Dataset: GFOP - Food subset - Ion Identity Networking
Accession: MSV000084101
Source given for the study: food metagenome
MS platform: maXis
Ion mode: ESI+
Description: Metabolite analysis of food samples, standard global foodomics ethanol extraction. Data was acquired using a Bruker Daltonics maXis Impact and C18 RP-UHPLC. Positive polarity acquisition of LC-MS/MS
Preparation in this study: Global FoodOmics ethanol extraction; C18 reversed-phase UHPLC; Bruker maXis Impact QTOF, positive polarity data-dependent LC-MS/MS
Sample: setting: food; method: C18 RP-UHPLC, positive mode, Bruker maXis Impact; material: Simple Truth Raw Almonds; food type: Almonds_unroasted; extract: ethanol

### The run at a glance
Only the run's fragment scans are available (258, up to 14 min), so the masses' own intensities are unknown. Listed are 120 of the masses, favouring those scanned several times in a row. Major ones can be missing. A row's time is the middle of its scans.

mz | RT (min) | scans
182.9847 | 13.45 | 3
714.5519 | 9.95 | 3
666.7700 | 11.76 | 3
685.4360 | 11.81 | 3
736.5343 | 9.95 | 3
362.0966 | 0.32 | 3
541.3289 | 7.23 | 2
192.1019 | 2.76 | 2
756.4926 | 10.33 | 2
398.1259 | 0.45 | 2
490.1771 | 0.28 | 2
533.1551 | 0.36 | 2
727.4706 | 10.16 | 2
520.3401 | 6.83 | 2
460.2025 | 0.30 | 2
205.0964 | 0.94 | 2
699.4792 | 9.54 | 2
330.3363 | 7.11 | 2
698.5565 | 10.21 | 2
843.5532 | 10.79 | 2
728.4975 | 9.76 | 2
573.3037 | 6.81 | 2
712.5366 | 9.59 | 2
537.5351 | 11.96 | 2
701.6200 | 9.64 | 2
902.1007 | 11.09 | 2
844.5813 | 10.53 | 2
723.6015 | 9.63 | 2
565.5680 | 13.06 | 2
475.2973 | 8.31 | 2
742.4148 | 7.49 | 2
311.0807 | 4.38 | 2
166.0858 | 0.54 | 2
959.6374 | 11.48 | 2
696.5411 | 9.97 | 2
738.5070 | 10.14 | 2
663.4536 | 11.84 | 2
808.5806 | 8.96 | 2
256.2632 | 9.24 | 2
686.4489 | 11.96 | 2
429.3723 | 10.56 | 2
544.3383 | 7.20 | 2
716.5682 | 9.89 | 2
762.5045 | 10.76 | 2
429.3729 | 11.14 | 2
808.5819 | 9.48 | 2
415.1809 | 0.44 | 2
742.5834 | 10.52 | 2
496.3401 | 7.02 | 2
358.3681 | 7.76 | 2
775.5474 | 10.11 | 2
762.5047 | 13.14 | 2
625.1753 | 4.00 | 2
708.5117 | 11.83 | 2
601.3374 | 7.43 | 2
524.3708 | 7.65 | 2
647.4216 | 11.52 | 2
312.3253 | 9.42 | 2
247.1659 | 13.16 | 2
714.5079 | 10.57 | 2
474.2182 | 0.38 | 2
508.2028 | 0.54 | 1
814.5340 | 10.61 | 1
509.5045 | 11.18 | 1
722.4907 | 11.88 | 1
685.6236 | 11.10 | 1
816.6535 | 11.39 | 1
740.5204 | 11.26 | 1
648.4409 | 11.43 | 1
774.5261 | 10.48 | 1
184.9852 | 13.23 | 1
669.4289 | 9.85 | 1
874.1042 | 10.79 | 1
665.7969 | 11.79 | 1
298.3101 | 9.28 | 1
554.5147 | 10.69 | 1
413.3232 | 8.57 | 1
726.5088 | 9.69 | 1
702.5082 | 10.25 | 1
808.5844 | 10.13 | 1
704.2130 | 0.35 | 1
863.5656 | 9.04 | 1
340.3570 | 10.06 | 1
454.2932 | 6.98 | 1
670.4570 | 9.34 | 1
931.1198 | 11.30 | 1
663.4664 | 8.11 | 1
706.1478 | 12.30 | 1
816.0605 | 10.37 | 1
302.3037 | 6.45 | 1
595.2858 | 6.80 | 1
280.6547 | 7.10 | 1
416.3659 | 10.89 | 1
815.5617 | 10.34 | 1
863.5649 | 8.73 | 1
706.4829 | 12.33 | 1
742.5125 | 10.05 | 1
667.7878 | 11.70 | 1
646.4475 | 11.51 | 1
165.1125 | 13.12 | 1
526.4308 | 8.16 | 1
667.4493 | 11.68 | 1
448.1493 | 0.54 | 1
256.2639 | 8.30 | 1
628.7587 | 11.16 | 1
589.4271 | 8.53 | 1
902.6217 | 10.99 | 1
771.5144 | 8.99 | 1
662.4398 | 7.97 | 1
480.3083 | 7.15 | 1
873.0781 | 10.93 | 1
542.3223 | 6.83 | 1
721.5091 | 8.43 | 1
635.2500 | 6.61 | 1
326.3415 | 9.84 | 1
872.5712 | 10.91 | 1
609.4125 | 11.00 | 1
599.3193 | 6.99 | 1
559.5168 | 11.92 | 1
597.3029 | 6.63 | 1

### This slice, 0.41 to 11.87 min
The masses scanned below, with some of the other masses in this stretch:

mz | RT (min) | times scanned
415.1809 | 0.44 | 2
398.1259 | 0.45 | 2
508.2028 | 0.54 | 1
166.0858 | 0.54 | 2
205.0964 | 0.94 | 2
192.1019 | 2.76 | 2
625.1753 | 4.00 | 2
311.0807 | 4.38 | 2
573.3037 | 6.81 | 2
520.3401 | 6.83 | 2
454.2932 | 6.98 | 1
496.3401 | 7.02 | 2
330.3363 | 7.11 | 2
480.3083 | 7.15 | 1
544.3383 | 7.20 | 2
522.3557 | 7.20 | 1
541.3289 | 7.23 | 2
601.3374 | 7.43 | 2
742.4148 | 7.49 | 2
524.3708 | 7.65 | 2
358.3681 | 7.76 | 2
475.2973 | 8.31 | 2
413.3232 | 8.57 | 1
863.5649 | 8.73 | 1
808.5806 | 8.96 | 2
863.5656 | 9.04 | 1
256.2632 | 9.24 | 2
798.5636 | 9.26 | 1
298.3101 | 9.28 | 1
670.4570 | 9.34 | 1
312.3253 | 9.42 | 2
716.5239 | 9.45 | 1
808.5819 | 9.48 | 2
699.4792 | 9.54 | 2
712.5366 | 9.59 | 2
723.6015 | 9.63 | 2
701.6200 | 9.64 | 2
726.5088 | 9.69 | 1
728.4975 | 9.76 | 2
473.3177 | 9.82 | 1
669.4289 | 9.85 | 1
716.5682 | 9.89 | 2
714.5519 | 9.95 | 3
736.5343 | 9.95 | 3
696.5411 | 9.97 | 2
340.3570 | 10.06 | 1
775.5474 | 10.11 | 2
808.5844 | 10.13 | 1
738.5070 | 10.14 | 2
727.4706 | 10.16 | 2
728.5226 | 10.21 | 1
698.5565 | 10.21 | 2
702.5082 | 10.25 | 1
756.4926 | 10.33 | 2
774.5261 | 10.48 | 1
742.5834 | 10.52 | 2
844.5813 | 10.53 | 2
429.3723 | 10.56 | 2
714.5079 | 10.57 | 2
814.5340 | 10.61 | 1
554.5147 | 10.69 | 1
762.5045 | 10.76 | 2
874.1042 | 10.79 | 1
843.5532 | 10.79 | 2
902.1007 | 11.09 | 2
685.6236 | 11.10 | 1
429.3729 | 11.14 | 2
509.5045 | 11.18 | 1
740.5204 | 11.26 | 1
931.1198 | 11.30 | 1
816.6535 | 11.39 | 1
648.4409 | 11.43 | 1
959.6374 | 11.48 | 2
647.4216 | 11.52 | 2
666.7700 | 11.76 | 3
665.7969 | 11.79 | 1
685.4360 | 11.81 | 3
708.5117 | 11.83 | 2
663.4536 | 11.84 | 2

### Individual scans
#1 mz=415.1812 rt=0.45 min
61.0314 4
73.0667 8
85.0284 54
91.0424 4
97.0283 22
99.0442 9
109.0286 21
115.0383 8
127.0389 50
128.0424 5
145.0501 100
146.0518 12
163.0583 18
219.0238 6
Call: Ion C16H31O12+, likely [M+H]+ of C16H30O12; structure open. (p = 0.98).
Peak assignments:
85.0284 = C4H5O2+
97.0283 = C5H5O2+
99.0442 = C5H7O2+
109.0286 = C6H5O2+
115.0383 = C5H7O3+
127.0389 = C6H7O3+
145.0501 = C6H9O4+

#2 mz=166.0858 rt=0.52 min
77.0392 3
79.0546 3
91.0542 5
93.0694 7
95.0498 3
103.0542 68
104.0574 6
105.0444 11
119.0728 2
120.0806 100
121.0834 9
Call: [M+H]+ of Phenylalanine (C9H11NO2); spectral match. NC(Cc1ccccc1)C(=O)O. Compound class: Organic acids and derivatives / Carboxylic acids and derivatives.
Peak assignments:
79.0546 = C6H7+ loss of C3H5NO2
91.0542 = C7H7+ benzyl/tropylium
93.0694 = C7H9+ loss of C2H3NO2
95.0498 = C6H7O+ loss of C3H5NO
103.0542 = C8H7+ loss of CH5NO2
120.0806 = C8H10N+ phenylalanine immonium

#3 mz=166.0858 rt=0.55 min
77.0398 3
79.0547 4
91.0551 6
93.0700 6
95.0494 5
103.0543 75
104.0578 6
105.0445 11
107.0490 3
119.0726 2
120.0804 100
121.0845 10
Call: [M+H]+, C9H11NO2, C(=O)(O)C(N)Cc1ccccc1, Phenylalanine [level 2].
Peak assignments:
79.0547 = C6H7+ loss of C3H5NO2
91.0551 = C7H7+ benzyl/tropylium
93.0700 = C7H9+ loss of C2H3NO2
95.0494 = C6H7O+ loss of C3H5NO
103.0543 = C8H7+ loss of CH5NO2
120.0804 = C8H10N+ phenylalanine immonium

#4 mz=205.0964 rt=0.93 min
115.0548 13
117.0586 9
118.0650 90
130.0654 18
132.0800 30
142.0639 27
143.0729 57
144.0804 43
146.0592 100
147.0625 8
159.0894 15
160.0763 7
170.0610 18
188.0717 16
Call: C11H12N2O2, seen as [M+H]+. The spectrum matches Tryptophan, NC(Cc1c[nH]c2ccccc12)C(=O)O (MSI level 2).
Peak assignments:
115.0548 = C9H7+ loss of C2H6N2O2
118.0650 = C8H8N+ loss of C3H5NO2
130.0654 = C9H8N+ indolylmethyl (quinolinium)
132.0800 = C9H10N+ loss of C2H3NO2
142.0639 = C10H8N+ loss of CH5NO2
143.0729 = C10H9N+•
144.0804 = C10H10N+ loss of CH3NO2
146.0592 = C9H8NO+ loss of C2H5NO

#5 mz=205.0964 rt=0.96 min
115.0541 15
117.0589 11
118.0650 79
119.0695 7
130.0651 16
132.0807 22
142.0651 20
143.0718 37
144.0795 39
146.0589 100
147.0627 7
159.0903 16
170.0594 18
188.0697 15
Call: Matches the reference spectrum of Tryptophan. Formula C11H12N2O2, ion [M+H]+, structure NC(Cc1c[nH]c2ccccc12)C(=O)O.
Peak assignments:
115.0541 = C9H7+ loss of C2H6N2O2
118.0650 = C8H8N+ loss of C3H5NO2
130.0651 = C9H8N+ indolylmethyl (quinolinium)
132.0807 = C9H10N+ loss of C2H3NO2
142.0651 = C10H8N+ loss of CH5NO2
143.0718 = C10H9N+•
146.0589 = C9H8NO+ loss of C2H5NO
170.0594 = C11H8NO+ loss of H2O + NH3
188.0697 = C11H10NO2+ loss of NH3

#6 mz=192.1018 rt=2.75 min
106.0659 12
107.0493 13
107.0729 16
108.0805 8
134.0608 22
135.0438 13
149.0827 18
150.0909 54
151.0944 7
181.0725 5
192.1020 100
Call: Composition C11H14NO2+; not identified further. (p = 1.00). Class: Pyridines and derivatives.
Peak assignments:
106.0659 = C7H8N+ loss of C4H6O2
107.0493 = C7H7O+ loss of C4H7NO
107.0729 = C7H9N+•
108.0805 = C7H10N+ loss of C4H4O2
134.0608 = C8H8NO+ loss of C3H6O
135.0438 = C8H7O2+ loss of C3H7N
149.0827 = C9H11NO+•
150.0909 = C9H12NO+ loss of C2H2O
192.1020 = C11H14NO2+ (precursor)

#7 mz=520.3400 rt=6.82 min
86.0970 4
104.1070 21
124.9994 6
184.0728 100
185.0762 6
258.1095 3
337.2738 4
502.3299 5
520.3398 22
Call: Fragments are those of a lysophosphatidylcholine. Mass fits LPC 18:2, C26H50NO7P, as [M+H]+.
Peak assignments:
104.1070 = C5H14NO+
124.9994 = C2H6O4P+
184.0728 = C5H15NO4P+
502.3299 = C26H49NO6P+ loss of H2O
520.3398 = C26H51NO7P+ (precursor)

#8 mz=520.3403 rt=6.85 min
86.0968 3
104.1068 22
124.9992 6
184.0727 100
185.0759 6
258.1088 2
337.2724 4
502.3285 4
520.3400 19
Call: lysophosphatidylcholine; LPC 18:2; C26H50NO7P; [M+H]+.
Peak assignments:
104.1068 = C5H14NO+
124.9992 = C2H6O4P+
184.0727 = C5H15NO4P+
520.3400 = C26H51NO7P+ (precursor)

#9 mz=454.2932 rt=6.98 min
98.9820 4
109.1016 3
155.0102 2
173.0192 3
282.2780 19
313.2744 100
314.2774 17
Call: lysophosphatidylethanolamine; LPE 16:0; C21H44NO7P; [M+H]+.
Peak assignments:
282.2780 = C18H36NO+ loss of C3H9O6P
313.2744 = C19H37O3+ loss of C2H8NO4P

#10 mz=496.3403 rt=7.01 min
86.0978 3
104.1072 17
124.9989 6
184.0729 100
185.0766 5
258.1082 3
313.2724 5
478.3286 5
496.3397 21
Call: [M+H]+ of LPC 16:0, C24H50NO7P (rule-based lipid annotation).
Peak assignments:
104.1072 = C5H14NO+
124.9989 = C2H6O4P+
184.0729 = C5H15NO4P+
313.2724 = C19H37O3+ loss of C5H14NO4P
478.3286 = C24H49NO6P+ loss of H2O
496.3397 = C24H51NO7P+ (precursor)

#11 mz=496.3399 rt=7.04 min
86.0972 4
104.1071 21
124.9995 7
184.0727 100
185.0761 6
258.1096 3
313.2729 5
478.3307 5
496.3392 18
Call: LPC 16:0, C24H50NO7P, [M+H]+; lysophosphatidylcholine by its class-specific fragments.
Peak assignments:
86.0972 = C5H12N+
104.1071 = C5H14NO+
124.9995 = C2H6O4P+
184.0727 = C5H15NO4P+
313.2729 = C19H37O3+ loss of C5H14NO4P
478.3307 = C24H49NO6P+ loss of H2O
496.3392 = C24H51NO7P+ (precursor)

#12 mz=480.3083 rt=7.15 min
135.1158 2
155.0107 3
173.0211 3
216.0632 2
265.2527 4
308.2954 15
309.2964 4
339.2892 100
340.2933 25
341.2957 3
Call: Level 3: LPE 18:1 | C23H46NO7P | [M+H]+.
Peak assignments:
308.2954 = C20H38NO+ loss of C3H9O6P
339.2892 = C21H39O3+ loss of C2H8NO4P

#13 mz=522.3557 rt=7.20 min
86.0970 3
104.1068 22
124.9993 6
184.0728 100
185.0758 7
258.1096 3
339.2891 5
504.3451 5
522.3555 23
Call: Lipid: LPC 18:1 (C26H52NO7P, [M+H]+).
Peak assignments:
104.1068 = C5H14NO+
124.9993 = C2H6O4P+
184.0728 = C5H15NO4P+
339.2891 = C21H39O3+ loss of C5H14NO4P
504.3451 = C26H51NO6P+ loss of H2O
522.3555 = C26H53NO7P+ (precursor)

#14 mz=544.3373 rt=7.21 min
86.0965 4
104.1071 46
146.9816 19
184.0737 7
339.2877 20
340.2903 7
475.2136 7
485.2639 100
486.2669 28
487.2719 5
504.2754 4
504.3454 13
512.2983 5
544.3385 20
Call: Appears at about the same time as scan 13, and the two masses fit one molecule, C26H52NO7P, as [M+H]+ there and [M+Na]+ here. C26H52NO7P, [M+Na]+: LPC 18:1 or an isomer (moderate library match).
Peak assignments:
86.0965 = C5H12N+
104.1071 = C5H14NO+
146.9816 = C2H5NaO4P+
485.2639 = C23H43NaO7P+ loss of C3H9N
544.3385 = C26H52NNaO7P+ (precursor)

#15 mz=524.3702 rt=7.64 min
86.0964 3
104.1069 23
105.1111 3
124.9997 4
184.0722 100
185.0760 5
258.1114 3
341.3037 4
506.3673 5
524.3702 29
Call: Fragments are those of a lysophosphatidylcholine. Mass fits LPC 18:0, C26H54NO7P, as [M+H]+.
Peak assignments:
104.1069 = C5H14NO+
184.0722 = C5H15NO4P+
524.3702 = C26H55NO7P+ (precursor)

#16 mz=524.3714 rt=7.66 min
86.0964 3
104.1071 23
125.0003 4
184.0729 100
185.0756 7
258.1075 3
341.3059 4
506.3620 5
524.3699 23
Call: lysophosphatidylcholine; LPC 18:0; C26H54NO7P; [M+H]+.
Peak assignments:
104.1071 = C5H14NO+
125.0003 = C2H6O4P+
184.0729 = C5H15NO4P+
341.3059 = C21H41O3+ loss of C5H14NO4P
506.3620 = C26H53NO6P+ loss of H2O
524.3699 = C26H55NO7P+ (precursor)

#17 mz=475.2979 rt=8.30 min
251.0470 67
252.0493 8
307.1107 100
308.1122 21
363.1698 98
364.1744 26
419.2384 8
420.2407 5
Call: Ion C28H44O4P+, likely [M+H]+ of C28H43O4P; structure open. (p = 0.90).
Peak assignments:
251.0470 = C12H12O4P+
307.1107 = C16H20O4P+ loss of C12H24
363.1698 = C20H28O4P+ loss of C8H16

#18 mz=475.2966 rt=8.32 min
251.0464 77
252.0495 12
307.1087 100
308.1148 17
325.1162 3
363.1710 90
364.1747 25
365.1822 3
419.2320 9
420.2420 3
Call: Ion C28H44O4P+, likely [M+H]+ of C28H43O4P; structure open. (p = 0.90). Class: Organic phosphoric acids and derivatives.
Peak assignments:
251.0464 = C12H12O4P+
307.1087 = C16H20O4P+ loss of C12H24
363.1710 = C20H28O4P+ loss of C8H16
419.2320 = C24H36O4P+ loss of C4H8

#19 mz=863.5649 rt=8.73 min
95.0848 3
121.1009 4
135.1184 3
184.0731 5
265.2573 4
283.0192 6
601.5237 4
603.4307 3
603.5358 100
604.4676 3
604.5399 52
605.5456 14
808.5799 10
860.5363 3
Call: Ion C45H84O13P+, likely [M+H]+ of C45H83O13P; structure open. (p = 0.95). Class: Glycerophospholipids.
Peak assignments:
283.0192 = C8H12O9P+
603.5358 = C39H71O4+
604.5399 = C39H72O4+•

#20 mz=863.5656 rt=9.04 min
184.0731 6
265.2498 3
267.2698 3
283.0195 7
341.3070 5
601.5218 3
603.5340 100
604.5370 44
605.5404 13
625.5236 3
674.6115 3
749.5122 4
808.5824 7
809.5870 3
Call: Ion C45H84O13P+, likely [M+H]+ of C45H83O13P; structure open. (p = 0.96). Class: Glycerophospholipids.
Peak assignments:
283.0195 = C8H12O9P+
603.5340 = C39H71O4+

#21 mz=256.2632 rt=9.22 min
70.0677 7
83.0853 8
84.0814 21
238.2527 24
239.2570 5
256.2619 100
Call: Composition C16H34NO+; not identified further. (p = 1.00).
Peak assignments:
83.0853 = C6H11+ loss of C10H23NO
84.0814 = C5H10N+ loss of C11H24O
238.2527 = C16H32N+ loss of H2O
256.2619 = C16H34NO+ (precursor)

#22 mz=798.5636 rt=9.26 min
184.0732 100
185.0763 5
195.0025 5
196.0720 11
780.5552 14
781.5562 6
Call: Lipid PC 36:4;O (C44H80NO9P, [M+H]+); chains and positions are not fixed. (p = 0.93).
Peak assignments:
184.0732 = C5H15NO4P+
196.0720 = C6H15NO4P+
780.5552 = C44H79NO8P+ loss of H2O

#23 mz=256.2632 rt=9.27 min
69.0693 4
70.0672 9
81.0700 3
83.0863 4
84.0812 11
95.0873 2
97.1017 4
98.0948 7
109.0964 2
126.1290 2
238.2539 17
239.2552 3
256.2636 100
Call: Ion C16H34NO+, likely [M+H]+ of C16H33NO; structure open. (p = 0.99).
Peak assignments:
69.0693 = C5H9+ loss of C11H25NO
81.0700 = C6H9+
83.0863 = C6H11+ loss of C10H23NO
84.0812 = C5H10N+ loss of C11H24O
97.1017 = C7H13+ loss of C9H21NO
238.2539 = C16H32N+ loss of H2O
256.2636 = C16H34NO+ (precursor)

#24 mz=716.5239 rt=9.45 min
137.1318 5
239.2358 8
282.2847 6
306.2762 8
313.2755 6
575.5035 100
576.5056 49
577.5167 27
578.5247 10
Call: phosphatidylethanolamine; PE 34:2; C39H74NO8P; [M+H]+.
Peak assignments:
137.1318 = C10H17+
239.2358 = C16H31O+
575.5035 = C37H67O4+ loss of C2H8NO4P
577.5167 = C37H69O4+ loss of C2H6NO4P

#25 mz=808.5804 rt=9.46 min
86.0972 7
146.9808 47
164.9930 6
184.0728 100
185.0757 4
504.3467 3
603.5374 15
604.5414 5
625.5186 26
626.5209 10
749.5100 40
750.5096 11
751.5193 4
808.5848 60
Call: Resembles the [M+Na]+ spectrum of PC 36:1 (m/z 810.5983); the precursor differs by -H2. (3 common, 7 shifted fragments) Likely C44H84NO8P, observed as [M+Na]+. Probably two fewer hydrogens (one more ring or double bond); the site is not known. The scaffold is a hypothesis.
Peak assignments:
146.9808 = C2H5NaO4P+
749.5100 = C41H75NaO8P+ loss of C3H9N
808.5848 = C44H84NNaO8P+ (precursor)

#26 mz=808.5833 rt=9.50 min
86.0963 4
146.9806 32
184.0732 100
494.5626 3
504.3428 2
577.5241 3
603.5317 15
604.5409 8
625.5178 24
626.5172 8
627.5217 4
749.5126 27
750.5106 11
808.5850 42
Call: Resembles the [M+Na]+ spectrum of PC 36:1 (m/z 810.5983); the precursor differs by -H2. 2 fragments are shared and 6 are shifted. Ion C44H84NNaO8P+, neutral C44H84NO8P. Probably two fewer hydrogens (one more ring or double bond); the site is not known. The link is tentative.
Peak assignments:
146.9806 = C2H5NaO4P+
749.5126 = C41H75NaO8P+ loss of C3H9N
808.5850 = C44H84NNaO8P+ (precursor)

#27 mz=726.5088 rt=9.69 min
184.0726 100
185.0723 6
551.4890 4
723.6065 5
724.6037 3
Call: Fragments are those of a phosphatidylcholine. Mass fits PC 32:4, C40H72NO8P, as [M+H]+.
Peak assignments:
184.0726 = C5H15NO4P+

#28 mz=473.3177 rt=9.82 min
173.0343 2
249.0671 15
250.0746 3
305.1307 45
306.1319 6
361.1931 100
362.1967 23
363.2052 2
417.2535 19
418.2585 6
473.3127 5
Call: Ion C29H46O3P+, likely [M+H]+ of C29H45O3P; structure open. (p = 0.94). Class: Benzene and substituted derivatives.
Chance of each structure for C29H45O3P [M+H]+:
CC(C)(C)c1ccc(OP(C)(=O)Oc2ccc(C(C)(C)C)cc2C(C)(C)C)c(C(C)(C)C)c1 0.25
bis(2,4-ditert-butylphenyl) methyl phosphite, COP(Oc1ccc(C(C)(C)C)cc1C(C)(C)C)Oc1ccc(C(C)(C)C)cc1C(C)(C)C 0.14
Cc1cc(C(C)(C)C)c(OP(O)Oc2ccc(C(C)(C)C)cc2C(C)(C)C)c(C(C)(C)C)c1 0.11
other 0.50
Peak assignments:
249.0671 = C13H14O3P+
305.1307 = C17H22O3P+ loss of C12H24
361.1931 = C21H30O3P+ loss of C8H16
417.2535 = C25H38O3P+ loss of C4H8
473.3127 = C29H46O3P+ (precursor)

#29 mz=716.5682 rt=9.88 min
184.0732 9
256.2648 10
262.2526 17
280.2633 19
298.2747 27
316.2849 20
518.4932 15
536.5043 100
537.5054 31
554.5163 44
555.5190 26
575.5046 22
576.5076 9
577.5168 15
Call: Ion C40H78NO9+, likely [M+H]+ of C40H77NO9; structure open. (p = 0.97). Class: Fatty Acyls.
Peak assignments:
262.2526 = C18H32N+
280.2633 = C18H34NO+
298.2747 = C18H36NO2+
316.2849 = C18H38NO3+
518.4932 = C34H64NO2+ loss of C6H14O7
536.5043 = C34H66NO3+ loss of C6H12O6
554.5163 = C34H68NO4+ loss of C6H10O5
575.5046 = C37H67O4+
577.5168 = C37H69O4+ loss of C3H9NO5

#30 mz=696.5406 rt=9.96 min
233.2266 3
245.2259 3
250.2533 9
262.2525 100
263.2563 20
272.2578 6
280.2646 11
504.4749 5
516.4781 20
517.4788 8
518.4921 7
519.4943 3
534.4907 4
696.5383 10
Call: Ion C40H74NO8+, likely [M+H]+ of C40H73NO8; structure open. (p = 0.99).
Peak assignments:
250.2533 = C17H32N+
262.2525 = C18H32N+
272.2578 = C16H34NO2+
280.2646 = C18H34NO+
504.4749 = C33H62NO2+ loss of C7H12O6
516.4781 = C34H62NO2+ loss of C6H12O6
518.4921 = C34H64NO2+ loss of C6H10O6
534.4907 = C34H64NO3+ loss of C6H10O5
696.5383 = C40H74NO8+ (precursor)

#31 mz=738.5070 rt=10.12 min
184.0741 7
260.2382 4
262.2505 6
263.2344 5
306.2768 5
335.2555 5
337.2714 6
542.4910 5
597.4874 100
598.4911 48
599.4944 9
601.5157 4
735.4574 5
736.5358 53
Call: Composition C41H73NO8P+; not identified further. (p = 1.00). Class: Glycerophospholipids.
Peak assignments:
184.0741 = C5H15NO4P+
260.2382 = C18H30N+
306.2768 = C20H36NO+
335.2555 = C21H35O3+
337.2714 = C21H37O3+
542.4910 = C36H64NO2+ loss of C5H9O6P
597.4874 = C39H65O4+ loss of C2H8NO4P
601.5157 = C39H69O4+ loss of C2H4NO4P

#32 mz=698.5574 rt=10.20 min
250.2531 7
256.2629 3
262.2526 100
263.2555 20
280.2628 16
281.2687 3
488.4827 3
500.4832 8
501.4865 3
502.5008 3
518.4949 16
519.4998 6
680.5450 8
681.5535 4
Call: Ion C40H76NO8+, likely [M+H]+ of C40H75NO8; structure open. (p = 0.99). Class: Sphingolipids.
Peak assignments:
250.2531 = C17H32N+
262.2526 = C18H32N+
280.2628 = C18H34NO+
500.4832 = C34H62NO+ loss of C6H14O7
518.4949 = C34H64NO2+ loss of C6H12O6
680.5450 = C40H74NO7+ loss of H2O

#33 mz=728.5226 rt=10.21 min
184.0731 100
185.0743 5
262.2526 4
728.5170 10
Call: Ion C40H75NO8P+, likely [M+H]+ of C40H74NO8P; structure open. (p = 0.97). Class: Glycerophospholipids.
Peak assignments:
184.0731 = C5H15NO4P+
262.2526 = C18H32N+
728.5170 = C40H75NO8P+ (precursor)

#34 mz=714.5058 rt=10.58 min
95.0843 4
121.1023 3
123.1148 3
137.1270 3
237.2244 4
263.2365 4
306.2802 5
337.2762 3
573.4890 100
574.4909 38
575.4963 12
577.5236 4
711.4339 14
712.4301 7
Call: Level 3: PE 34:3 | C39H72NO8P | [M+H]+.
Peak assignments:
263.2365 = C18H31O+
306.2802 = C20H36NO+
573.4890 = C37H65O4+ loss of C2H8NO4P

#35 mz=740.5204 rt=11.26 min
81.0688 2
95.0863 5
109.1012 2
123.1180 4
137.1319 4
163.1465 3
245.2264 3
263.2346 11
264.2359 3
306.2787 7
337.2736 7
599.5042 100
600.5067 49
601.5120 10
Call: Level 3: PE 36:4 | C41H74NO8P | [M+H]+.
Peak assignments:
95.0863 = C7H11+
306.2787 = C20H36NO+
337.2736 = C21H37O3+
599.5042 = C39H67O4+ loss of C2H8NO4P

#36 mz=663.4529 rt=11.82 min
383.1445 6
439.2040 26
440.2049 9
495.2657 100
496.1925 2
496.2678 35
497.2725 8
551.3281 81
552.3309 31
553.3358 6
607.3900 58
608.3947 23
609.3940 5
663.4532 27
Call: [M+H]+ of Tris(2,4-di-tert-butylphenyl)phosphate (C42H63O4P); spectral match. CC(C)(C)c1ccc(OP(=O)(Oc2ccc(C(C)(C)C)cc2C(C)(C)C)Oc2ccc(C(C)(C)C)cc2C(C)(C)C)c(C(C)(C)C)c1. Compound class: Organic phosphoric acids and derivatives.
Peak assignments:
439.2040 = C26H32O4P+
495.2657 = C30H40O4P+ loss of C12H24
551.3281 = C34H48O4P+ loss of C8H16
607.3900 = C38H56O4P+ loss of C4H8
663.4532 = C42H64O4P+ (precursor)

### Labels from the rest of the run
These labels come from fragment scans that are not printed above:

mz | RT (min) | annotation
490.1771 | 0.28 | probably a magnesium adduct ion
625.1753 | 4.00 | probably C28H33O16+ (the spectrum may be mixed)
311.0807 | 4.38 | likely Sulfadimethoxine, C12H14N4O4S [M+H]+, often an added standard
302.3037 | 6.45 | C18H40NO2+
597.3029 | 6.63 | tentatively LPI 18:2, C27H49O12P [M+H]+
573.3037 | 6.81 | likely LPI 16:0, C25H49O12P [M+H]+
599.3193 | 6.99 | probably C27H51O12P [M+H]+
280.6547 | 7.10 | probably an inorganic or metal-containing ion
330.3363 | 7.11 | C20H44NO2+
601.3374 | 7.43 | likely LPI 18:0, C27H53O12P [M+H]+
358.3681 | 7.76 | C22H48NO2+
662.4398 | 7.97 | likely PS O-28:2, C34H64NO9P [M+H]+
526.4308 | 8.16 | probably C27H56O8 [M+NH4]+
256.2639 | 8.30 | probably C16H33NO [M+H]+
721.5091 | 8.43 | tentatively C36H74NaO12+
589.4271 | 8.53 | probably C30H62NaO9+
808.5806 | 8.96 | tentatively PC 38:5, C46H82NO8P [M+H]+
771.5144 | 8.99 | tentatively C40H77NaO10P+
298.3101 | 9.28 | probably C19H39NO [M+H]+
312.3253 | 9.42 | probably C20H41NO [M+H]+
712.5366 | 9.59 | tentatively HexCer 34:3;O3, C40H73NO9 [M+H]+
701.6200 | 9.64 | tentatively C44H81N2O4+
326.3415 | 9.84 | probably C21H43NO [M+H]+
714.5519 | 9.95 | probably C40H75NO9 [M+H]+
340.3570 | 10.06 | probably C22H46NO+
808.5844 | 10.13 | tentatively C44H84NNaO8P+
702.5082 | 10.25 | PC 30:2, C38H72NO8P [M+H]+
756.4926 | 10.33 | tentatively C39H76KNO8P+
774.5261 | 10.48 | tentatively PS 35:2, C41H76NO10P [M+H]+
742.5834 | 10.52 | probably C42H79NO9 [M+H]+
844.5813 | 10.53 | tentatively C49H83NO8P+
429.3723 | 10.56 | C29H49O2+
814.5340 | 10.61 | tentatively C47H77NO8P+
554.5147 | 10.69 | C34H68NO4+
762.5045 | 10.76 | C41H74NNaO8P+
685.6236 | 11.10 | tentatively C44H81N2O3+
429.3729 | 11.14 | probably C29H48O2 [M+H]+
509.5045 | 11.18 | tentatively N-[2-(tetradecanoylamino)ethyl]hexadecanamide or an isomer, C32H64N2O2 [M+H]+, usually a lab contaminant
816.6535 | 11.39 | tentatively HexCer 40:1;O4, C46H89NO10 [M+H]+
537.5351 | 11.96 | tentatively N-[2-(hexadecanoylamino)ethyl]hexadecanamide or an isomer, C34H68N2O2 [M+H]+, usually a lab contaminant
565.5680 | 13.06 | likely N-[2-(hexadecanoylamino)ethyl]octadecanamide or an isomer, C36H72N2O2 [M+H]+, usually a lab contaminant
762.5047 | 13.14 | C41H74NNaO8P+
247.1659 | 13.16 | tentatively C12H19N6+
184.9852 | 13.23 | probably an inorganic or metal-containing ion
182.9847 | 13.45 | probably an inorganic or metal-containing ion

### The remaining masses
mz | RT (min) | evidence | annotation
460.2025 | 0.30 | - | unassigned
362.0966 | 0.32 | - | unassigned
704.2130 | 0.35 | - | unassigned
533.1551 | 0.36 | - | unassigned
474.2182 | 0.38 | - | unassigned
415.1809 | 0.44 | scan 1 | probably C16H30O12 [M+H]+
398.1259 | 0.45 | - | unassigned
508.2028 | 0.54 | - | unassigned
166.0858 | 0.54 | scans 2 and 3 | putatively Phenylalanine, C9H11NO2 [M+H]+
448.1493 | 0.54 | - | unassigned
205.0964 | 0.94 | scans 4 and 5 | putatively Tryptophan, C11H12N2O2 [M+H]+
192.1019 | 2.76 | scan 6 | C11H14NO2+
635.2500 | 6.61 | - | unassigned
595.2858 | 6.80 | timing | probably [M+Na]+ of the molecule that gives 573.3037 (likely LPI 16:0)
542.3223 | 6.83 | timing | probably [M+Na]+ of the molecule that gives 520.3401 (LPC 18:2)
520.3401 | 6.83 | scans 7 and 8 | LPC 18:2, C26H50NO7P [M+H]+
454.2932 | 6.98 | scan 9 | LPE 16:0, C21H44NO7P [M+H]+
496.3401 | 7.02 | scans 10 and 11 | LPC 16:0, C24H50NO7P [M+H]+
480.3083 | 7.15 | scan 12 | LPE 18:1, C23H46NO7P [M+H]+
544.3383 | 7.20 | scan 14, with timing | probably [M+Na]+ of the molecule that gives 522.3557 (LPC 18:1)
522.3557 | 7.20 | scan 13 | LPC 18:1, C26H52NO7P [M+H]+
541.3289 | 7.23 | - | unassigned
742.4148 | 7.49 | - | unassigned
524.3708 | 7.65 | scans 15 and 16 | LPC 18:0, C26H54NO7P [M+H]+
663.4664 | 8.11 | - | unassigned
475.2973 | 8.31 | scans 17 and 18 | probably C28H43O4P [M+H]+
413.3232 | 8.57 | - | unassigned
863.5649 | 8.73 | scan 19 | probably C45H83O13P [M+H]+
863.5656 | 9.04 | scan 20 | probably C45H83O13P [M+H]+
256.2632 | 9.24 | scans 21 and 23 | probably C16H33NO [M+H]+
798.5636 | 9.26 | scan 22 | PC 36:4;O, C44H80NO9P [M+H]+
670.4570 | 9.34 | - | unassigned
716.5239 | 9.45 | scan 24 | PE 34:2, C39H74NO8P [M+H]+
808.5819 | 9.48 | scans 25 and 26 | probably C44H84NO8P [M+Na]+
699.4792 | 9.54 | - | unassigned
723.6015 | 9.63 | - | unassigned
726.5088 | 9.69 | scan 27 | PC 32:4, C40H72NO8P [M+H]+
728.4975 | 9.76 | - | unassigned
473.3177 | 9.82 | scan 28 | probably C29H45O3P [M+H]+
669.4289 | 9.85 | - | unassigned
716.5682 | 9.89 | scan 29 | probably C40H77NO9 [M+H]+
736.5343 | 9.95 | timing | probably [M+Na]+ of the molecule that gives 714.5519 (C40H75NO9)
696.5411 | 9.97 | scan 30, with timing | probably [M+H-H2O]+ of the molecule that gives 714.5519 (C40H75NO9)
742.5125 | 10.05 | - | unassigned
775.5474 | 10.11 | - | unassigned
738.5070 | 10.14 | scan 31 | C41H73NO8P+
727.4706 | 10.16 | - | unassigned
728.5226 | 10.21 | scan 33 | probably C40H74NO8P [M+H]+
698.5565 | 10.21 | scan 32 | probably C40H75NO8 [M+H]+
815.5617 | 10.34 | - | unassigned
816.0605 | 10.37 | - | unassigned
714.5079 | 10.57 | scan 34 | PE 34:3, C39H72NO8P [M+H]+
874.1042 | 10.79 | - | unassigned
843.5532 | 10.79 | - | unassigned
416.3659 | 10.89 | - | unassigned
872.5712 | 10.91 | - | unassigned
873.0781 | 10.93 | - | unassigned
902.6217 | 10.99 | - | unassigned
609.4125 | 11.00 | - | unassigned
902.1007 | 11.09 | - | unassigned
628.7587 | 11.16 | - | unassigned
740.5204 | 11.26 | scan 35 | PE 36:4, C41H74NO8P [M+H]+
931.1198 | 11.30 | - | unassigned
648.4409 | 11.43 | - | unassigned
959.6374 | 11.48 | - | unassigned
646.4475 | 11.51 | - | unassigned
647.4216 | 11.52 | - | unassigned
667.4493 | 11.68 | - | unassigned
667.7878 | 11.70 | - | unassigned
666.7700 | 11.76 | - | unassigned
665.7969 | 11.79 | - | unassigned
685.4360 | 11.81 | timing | probably [M+Na]+ of the molecule that gives 663.4536 (putatively Tris(2,4-di-tert-butylphenyl)phosphate), usually a lab contaminant
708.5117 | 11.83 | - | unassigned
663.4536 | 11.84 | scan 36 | putatively Tris(2,4-di-tert-butylphenyl)phosphate, C42H63O4P [M+H]+, usually a lab contaminant
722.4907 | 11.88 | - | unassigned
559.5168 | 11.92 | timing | probably [M+Na]+ of the molecule that gives 537.5351 (tentatively N-[2-(hexadecanoylamino)ethyl]hexadecanamide or an isomer), usually a lab contaminant
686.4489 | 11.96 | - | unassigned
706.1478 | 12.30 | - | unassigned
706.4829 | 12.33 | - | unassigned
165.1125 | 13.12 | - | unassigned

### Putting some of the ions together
- At 6.81 min, 2 masses probably come from one molecule, likely LPI 16:0 (C25H49O12P): 573.3037 [M+H]+ and 595.2858 [M+Na]+.
- At 6.83 min, 2 masses probably come from one molecule, LPC 18:2 (C26H50NO7P): 520.3401 [M+H]+ and 542.3223 [M+Na]+.
- At 7.20 min, 2 masses probably come from one molecule, LPC 18:1 (C26H52NO7P): 522.3557 [M+H]+ and 544.3383 [M+Na]+.
- At 9.95 min, 3 masses probably come from one molecule, C40H75NO9: 714.5519 [M+H]+, 736.5343 [M+Na]+ and 696.5411 [M+H-H2O]+.
- At 11.84 min, 2 masses probably come from one molecule, putatively Tris(2,4-di-tert-butylphenyl)phosphate (C42H63O4P), usually a lab contaminant: 663.4536 [M+H]+ and 685.4360 [M+Na]+.
- At 11.96 min, 2 masses probably come from one molecule, tentatively N-[2-(hexadecanoylamino)ethyl]hexadecanamide or an isomer (C34H68N2O2), usually a lab contaminant: 537.5351 [M+H]+ and 559.5168 [M+Na]+.